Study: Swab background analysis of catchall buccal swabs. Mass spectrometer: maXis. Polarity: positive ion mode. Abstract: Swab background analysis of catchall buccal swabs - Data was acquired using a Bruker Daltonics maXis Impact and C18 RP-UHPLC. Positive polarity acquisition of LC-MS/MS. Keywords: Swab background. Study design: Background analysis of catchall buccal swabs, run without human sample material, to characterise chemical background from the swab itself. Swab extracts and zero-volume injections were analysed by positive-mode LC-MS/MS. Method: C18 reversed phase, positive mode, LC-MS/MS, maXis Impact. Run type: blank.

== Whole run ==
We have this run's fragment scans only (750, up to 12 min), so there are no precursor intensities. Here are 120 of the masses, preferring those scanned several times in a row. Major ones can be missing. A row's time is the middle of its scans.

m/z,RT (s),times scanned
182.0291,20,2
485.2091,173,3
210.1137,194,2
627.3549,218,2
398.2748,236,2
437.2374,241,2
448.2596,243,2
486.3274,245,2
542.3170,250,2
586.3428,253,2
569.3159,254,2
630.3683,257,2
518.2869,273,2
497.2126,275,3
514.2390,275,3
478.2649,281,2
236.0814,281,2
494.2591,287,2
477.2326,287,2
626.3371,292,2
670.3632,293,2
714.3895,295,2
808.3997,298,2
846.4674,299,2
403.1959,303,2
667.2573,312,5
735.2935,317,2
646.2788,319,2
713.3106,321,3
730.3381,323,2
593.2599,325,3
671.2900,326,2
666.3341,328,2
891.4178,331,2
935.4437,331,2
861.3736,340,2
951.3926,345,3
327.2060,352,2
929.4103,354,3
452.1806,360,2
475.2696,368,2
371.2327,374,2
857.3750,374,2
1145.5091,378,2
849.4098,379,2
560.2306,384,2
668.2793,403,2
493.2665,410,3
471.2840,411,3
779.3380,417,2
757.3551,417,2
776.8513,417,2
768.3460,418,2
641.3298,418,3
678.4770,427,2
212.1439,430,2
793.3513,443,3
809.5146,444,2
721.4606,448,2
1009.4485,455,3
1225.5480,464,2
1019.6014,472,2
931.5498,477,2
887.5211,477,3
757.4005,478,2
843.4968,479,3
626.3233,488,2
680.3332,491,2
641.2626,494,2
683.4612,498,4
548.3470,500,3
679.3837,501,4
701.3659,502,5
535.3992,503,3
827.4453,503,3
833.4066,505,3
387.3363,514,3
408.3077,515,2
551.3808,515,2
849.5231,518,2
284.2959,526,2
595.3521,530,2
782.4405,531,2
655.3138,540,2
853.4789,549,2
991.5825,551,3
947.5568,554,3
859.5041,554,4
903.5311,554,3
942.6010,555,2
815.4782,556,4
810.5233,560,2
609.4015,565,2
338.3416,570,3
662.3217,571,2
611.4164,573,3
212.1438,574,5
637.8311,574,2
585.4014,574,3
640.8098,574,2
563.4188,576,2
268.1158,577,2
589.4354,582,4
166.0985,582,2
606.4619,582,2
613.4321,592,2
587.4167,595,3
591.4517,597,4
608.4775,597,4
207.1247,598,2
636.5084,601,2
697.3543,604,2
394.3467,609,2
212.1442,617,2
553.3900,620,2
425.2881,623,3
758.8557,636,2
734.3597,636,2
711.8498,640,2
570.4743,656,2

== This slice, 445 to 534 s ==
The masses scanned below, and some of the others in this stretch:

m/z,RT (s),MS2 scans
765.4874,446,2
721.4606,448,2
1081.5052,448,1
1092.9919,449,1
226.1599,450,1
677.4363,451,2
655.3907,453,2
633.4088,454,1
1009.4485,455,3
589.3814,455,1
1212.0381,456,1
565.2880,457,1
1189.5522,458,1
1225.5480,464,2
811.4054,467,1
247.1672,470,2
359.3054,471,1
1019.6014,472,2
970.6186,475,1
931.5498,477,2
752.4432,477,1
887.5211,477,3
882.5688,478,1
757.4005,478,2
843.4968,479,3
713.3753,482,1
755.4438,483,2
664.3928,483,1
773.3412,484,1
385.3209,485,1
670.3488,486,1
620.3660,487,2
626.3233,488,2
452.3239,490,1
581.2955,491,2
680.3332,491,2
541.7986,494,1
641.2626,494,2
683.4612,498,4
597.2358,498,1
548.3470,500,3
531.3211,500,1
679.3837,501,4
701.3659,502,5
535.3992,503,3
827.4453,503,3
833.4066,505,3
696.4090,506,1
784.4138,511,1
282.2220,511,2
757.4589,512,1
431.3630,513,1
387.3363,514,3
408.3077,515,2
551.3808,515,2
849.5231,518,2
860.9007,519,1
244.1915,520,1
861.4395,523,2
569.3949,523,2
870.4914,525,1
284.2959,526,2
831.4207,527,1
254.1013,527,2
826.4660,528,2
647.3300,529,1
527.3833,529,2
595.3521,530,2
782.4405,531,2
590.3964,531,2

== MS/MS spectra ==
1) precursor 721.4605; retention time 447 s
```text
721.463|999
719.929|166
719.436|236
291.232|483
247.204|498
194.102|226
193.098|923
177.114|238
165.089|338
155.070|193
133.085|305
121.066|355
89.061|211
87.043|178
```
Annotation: Small ions: 89.061 C4H9O2+, 87.043 C4H7O2+. Possible markers: 89.061 (polyethylene glycol unit). Formula: undetermined. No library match.

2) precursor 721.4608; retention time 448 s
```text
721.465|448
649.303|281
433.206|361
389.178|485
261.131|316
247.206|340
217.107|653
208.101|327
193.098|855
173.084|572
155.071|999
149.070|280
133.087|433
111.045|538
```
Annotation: Formula: undetermined. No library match.

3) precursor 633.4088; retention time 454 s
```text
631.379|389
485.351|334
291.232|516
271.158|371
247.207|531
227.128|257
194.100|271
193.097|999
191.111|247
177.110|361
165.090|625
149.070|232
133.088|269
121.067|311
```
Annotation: Formula: undetermined. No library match.

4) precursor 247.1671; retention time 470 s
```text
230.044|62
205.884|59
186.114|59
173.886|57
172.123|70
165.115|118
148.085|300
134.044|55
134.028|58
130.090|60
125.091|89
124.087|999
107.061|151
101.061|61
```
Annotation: Best ion formula, uncertain: C16H23O2+. This scan alone may not settle the call. Much of the strong signal is not assigned to this ion.

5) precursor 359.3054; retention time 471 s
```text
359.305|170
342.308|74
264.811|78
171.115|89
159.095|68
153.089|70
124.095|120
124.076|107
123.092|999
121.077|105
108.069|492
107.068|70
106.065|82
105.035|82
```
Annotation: Likely formula C23H38N2O ([M+H]+, ion C23H39N2O+). (p = 0.91). Likely class: Benzene and substituted derivatives. This scan alone may not settle the call.
Fragment ions: 359.305: precursor; 171.115: C13H15+; 124.076: C7H10NO+; 123.092: C7H11N2+; 121.077: C7H9N2+; 106.065: C7H8N+; 105.035: C7H5O+

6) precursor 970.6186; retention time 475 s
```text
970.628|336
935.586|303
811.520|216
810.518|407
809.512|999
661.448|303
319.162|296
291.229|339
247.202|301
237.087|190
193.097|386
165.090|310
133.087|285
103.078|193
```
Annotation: Losses from the precursor: H2O + NH3 to 935.586. Formula: undetermined. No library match.

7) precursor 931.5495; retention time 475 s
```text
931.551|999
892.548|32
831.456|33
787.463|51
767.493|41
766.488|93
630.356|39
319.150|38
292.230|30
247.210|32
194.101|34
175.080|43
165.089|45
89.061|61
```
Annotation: Small ions: 89.061 C4H9O2+. Possible markers: 89.061 (polyethylene glycol unit). Formula: undetermined. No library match.

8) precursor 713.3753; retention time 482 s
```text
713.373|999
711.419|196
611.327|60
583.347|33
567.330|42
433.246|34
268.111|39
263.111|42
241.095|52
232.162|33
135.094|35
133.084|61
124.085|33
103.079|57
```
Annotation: Formula: undetermined. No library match.

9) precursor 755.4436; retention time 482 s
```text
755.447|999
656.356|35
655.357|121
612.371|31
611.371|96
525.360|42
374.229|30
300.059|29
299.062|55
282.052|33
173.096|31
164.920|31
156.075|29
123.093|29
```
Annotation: Small ions: 123.093 C7H11N2+. Formula: undetermined. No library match.

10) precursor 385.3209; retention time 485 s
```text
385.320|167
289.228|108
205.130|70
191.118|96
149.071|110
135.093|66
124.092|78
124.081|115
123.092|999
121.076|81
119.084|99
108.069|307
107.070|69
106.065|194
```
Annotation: Likely formula C25H40N2O ([M+H]+, ion C25H41N2O+). (p = 0.92).
Fragment ions: 385.320: precursor; 289.228: C18H29N2O+; 191.118: C11H15N2O+; 149.071: C8H9N2O+; 135.093: C8H11N2+; 123.092: C7H11N2+; 121.076: C7H9N2+; 119.084: C9H11+; 106.065: C7H8N+

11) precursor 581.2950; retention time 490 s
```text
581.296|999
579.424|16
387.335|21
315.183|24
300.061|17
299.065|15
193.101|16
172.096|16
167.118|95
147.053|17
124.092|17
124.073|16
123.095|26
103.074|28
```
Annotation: Formula: undetermined. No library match.

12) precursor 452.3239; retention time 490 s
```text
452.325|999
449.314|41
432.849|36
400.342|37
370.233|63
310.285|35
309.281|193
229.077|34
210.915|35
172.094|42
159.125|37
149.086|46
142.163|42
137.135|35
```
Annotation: Ion formula C26H43N3NaO2+; adduct and structure open. Another ion of the same compound would help confirm this.

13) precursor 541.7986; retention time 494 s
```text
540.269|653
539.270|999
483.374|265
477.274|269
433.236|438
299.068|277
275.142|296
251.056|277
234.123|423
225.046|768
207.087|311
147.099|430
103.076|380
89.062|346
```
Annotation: Formula: undetermined. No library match.

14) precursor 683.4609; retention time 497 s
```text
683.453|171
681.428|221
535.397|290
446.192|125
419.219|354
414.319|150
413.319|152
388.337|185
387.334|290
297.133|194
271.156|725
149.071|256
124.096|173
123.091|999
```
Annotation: Formula: undetermined. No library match.

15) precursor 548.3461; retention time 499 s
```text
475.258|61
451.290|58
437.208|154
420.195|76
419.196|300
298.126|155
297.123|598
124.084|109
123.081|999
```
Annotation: Best ion formula, uncertain: C33H46N3O4+. (p = 0.50).
Fragment ions: 475.258: C29H35N2O4+; 451.290: C29H39O4+; 420.195: C24H26N3O4+; 419.196: C25H27N2O4+; 297.123: C17H17N2O3+; 123.081: C8H11O+

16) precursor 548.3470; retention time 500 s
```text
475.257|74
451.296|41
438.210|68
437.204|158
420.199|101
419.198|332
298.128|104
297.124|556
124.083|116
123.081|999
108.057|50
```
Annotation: Best ion formula, uncertain: C33H46N3O4+. (p = 0.50).
Fragment ions: 475.257: C29H35N2O4+; 451.296: C28H39N2O3+; 419.198: C25H27N2O4+; 297.124: C17H17N2O3+; 123.081: C8H11O+

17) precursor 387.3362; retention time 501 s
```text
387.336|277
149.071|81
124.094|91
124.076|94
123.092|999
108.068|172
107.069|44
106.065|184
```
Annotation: Likely formula C25H42N2O ([M+H]+, ion C25H43N2O+). (p = 0.94).
Fragment ions: 387.336: precursor; 149.071: C8H9N2O+; 124.076: C7H10NO+; 123.092: C7H11N2+; 106.065: C7H8N+

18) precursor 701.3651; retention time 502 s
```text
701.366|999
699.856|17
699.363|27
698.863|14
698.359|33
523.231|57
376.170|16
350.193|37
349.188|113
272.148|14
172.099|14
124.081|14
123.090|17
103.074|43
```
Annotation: Formula: undetermined. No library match.

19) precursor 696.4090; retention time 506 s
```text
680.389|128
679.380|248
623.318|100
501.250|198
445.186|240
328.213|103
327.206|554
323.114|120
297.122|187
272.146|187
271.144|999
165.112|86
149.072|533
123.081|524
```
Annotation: Losses from the precursor: NH3 to 679.380. Tentative formulas, best first: C35H58N3O11+, score 0.09. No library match.

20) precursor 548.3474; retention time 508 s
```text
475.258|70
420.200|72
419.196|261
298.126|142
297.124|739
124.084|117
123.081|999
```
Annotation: Best ion formula, uncertain: C33H46N3O4+. (p = 0.50).
Fragment ions: 475.258: C29H35N2O4+; 419.196: C25H27N2O4+; 297.124: C17H17N2O3+; 123.081: C8H11O+

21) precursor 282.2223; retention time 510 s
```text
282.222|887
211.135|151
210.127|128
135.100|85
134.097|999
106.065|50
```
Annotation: Tentatively N-phenyl-4-(2,4,4-trimethylpentan-2-yl)aniline, CC(C)(C)CC(C)(C)c1ccc(Nc2ccccc2)cc1 (C20H27N, [M+H]+). (p = 0.58).
Fragment ions: 282.222: precursor; 210.127: C15H16N+; 134.097: C9H12N+; 106.065: C7H8N+
Structure candidates for C20H27N [M+H]+, most likely first: 0.58 N-phenyl-4-(2,4,4-trimethylpentan-2-yl)aniline, CC(C)(C)CC(C)(C)c1ccc(Nc2ccccc2)cc1; 0.10 DBDPA, CC(C)(C)c1ccc(Nc2ccc(C(C)(C)C)cc2)cc1; 0.06 4-(2-methylheptan-2-yl)-N-phenylaniline, CCCCCC(C)(C)c1ccc(Nc2ccccc2)cc1; 0.26 other

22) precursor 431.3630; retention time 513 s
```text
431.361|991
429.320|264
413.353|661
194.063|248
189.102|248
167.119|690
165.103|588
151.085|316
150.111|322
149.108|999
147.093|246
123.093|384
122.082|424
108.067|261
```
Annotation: Best ion formula, uncertain: C27H47N2O2+. (p = 0.60).
Fragment ions: 413.353: C27H45N2O+; 189.102: C11H13N2O+; 167.119: C9H15N2O+; 165.103: C9H13N2O+; 149.108: C9H13N2+; 147.093: C9H11N2+; 123.093: C7H11N2+

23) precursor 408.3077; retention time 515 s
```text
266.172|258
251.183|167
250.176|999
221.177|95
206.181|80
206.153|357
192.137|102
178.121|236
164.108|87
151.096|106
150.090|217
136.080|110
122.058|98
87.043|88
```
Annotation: Small ions: 87.043 C4H7O2+. Formula: undetermined. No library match.

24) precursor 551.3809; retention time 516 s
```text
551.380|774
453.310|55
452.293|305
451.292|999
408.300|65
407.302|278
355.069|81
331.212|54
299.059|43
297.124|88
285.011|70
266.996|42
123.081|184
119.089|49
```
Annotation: Tentative formulas, best first: C27H56N2O7P+, score 0.08. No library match.

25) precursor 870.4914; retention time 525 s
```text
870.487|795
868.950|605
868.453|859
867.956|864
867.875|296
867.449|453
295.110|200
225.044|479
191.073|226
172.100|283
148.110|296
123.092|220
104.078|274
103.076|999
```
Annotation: Small ions: 123.092 C7H11N2+. Formula: undetermined. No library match.

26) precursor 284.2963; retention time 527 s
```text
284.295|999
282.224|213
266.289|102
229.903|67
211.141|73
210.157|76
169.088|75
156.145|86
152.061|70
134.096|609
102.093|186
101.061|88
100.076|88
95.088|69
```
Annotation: Best ion formula, uncertain: C18H38NO+. This scan alone may not settle the call.

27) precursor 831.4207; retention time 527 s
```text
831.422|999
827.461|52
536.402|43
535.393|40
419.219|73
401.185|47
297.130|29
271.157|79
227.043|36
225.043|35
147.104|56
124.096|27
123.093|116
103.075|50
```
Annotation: Small ions: 123.093 C7H11N2+. Formula: undetermined. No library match.

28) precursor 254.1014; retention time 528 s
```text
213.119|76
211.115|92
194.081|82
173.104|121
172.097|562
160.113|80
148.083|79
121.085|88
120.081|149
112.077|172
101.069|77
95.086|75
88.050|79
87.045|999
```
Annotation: Tentative formulas, best first: C12H16NO5+, score 0.67. Assuming C12H16NO5+: fragments: 194.081 C10H12NO3+, 172.097 C8H14NO3+, 120.081 C8H10N+, 112.077 C6H10NO+, 95.086 C7H11+, 87.045 C4H7O2+. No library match.

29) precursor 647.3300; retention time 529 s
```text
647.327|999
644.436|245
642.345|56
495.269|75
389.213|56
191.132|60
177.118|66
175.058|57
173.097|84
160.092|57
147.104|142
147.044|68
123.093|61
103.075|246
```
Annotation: Small ions: 123.093 C7H11N2+. Formula: undetermined. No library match.

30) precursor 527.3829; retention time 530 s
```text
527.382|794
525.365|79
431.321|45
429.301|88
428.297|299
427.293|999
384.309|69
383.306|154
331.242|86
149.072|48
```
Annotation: Tentative formulas, best first: C32H51N2O4+, score 0.24. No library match.

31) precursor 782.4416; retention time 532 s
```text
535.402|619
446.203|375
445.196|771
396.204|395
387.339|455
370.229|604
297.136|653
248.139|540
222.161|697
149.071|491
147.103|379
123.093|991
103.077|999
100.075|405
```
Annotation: Small ions: 123.093 C7H11N2+. Formula: undetermined. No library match.

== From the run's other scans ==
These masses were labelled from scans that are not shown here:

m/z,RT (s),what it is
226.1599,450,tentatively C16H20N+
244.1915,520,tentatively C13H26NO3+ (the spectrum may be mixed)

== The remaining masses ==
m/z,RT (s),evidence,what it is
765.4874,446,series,"probably an ethoxylated polymer, one of a series with steps of C2H4O"
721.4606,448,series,"probably an ethoxylated polymer, one of a series with steps of C2H4O"
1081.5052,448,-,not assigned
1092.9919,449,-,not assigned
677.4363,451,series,"probably an ethoxylated polymer, one of a series with steps of C2H4O"
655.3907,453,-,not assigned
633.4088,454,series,"probably an ethoxylated polymer, one of a series with steps of C2H4O"
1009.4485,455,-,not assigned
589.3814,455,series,"probably an ethoxylated polymer, one of a series with steps of C2H4O"
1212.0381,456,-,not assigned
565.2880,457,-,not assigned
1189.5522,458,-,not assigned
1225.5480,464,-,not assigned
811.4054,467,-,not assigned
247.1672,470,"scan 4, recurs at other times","tentatively C16H23O2+ (the spectrum may be mixed) (perhaps background, or a peak's tail)"
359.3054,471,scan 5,probably C23H38N2O [M+H]+
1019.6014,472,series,"probably an ethoxylated polymer, one of a series with steps of C2H4O"
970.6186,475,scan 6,not assigned
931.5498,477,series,"probably an ethoxylated polymer, one of a series with steps of C2H4O"
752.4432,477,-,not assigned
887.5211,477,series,"probably an ethoxylated polymer, one of a series with steps of C2H4O"
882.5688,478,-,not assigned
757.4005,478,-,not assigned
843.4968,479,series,"probably an ethoxylated polymer, one of a series with steps of C2H4O"
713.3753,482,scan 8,not assigned
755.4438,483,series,"probably an ethoxylated polymer, one of a series with steps of C2H4O"
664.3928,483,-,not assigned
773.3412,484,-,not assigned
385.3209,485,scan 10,probably C25H40N2O [M+H]+
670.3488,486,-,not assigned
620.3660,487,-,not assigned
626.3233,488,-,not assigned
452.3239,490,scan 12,probably C26H43N3NaO2+
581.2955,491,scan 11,not assigned
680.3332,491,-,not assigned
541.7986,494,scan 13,not assigned
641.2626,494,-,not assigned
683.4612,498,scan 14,not assigned
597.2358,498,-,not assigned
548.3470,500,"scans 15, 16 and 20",tentatively C33H46N3O4+
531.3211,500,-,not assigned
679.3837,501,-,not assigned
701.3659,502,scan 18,not assigned
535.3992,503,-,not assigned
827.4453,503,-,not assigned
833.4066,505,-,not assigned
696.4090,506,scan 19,not assigned
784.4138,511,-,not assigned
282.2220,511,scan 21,"tentatively N-phenyl-4-(2,4,4-trimethylpentan-2-yl)aniline, C20H27N [M+H]+, usually a lab contaminant"
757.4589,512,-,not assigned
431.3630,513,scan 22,tentatively C27H47N2O2+
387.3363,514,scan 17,probably C25H42N2O [M+H]+
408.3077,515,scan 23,not assigned
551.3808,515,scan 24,not assigned
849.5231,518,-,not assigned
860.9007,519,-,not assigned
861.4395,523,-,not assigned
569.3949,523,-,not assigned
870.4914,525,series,"probably an ethoxylated polymer, one of a series with steps of C2H4O"
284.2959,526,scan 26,tentatively C18H38NO+
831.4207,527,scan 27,not assigned
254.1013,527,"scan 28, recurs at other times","not assigned (perhaps background, or a peak's tail)"
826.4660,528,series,"probably an ethoxylated polymer, one of a series with steps of C2H4O"
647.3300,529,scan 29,not assigned
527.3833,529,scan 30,not assigned
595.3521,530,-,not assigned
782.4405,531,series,"probably an ethoxylated polymer, one of a series with steps of C2H4O"
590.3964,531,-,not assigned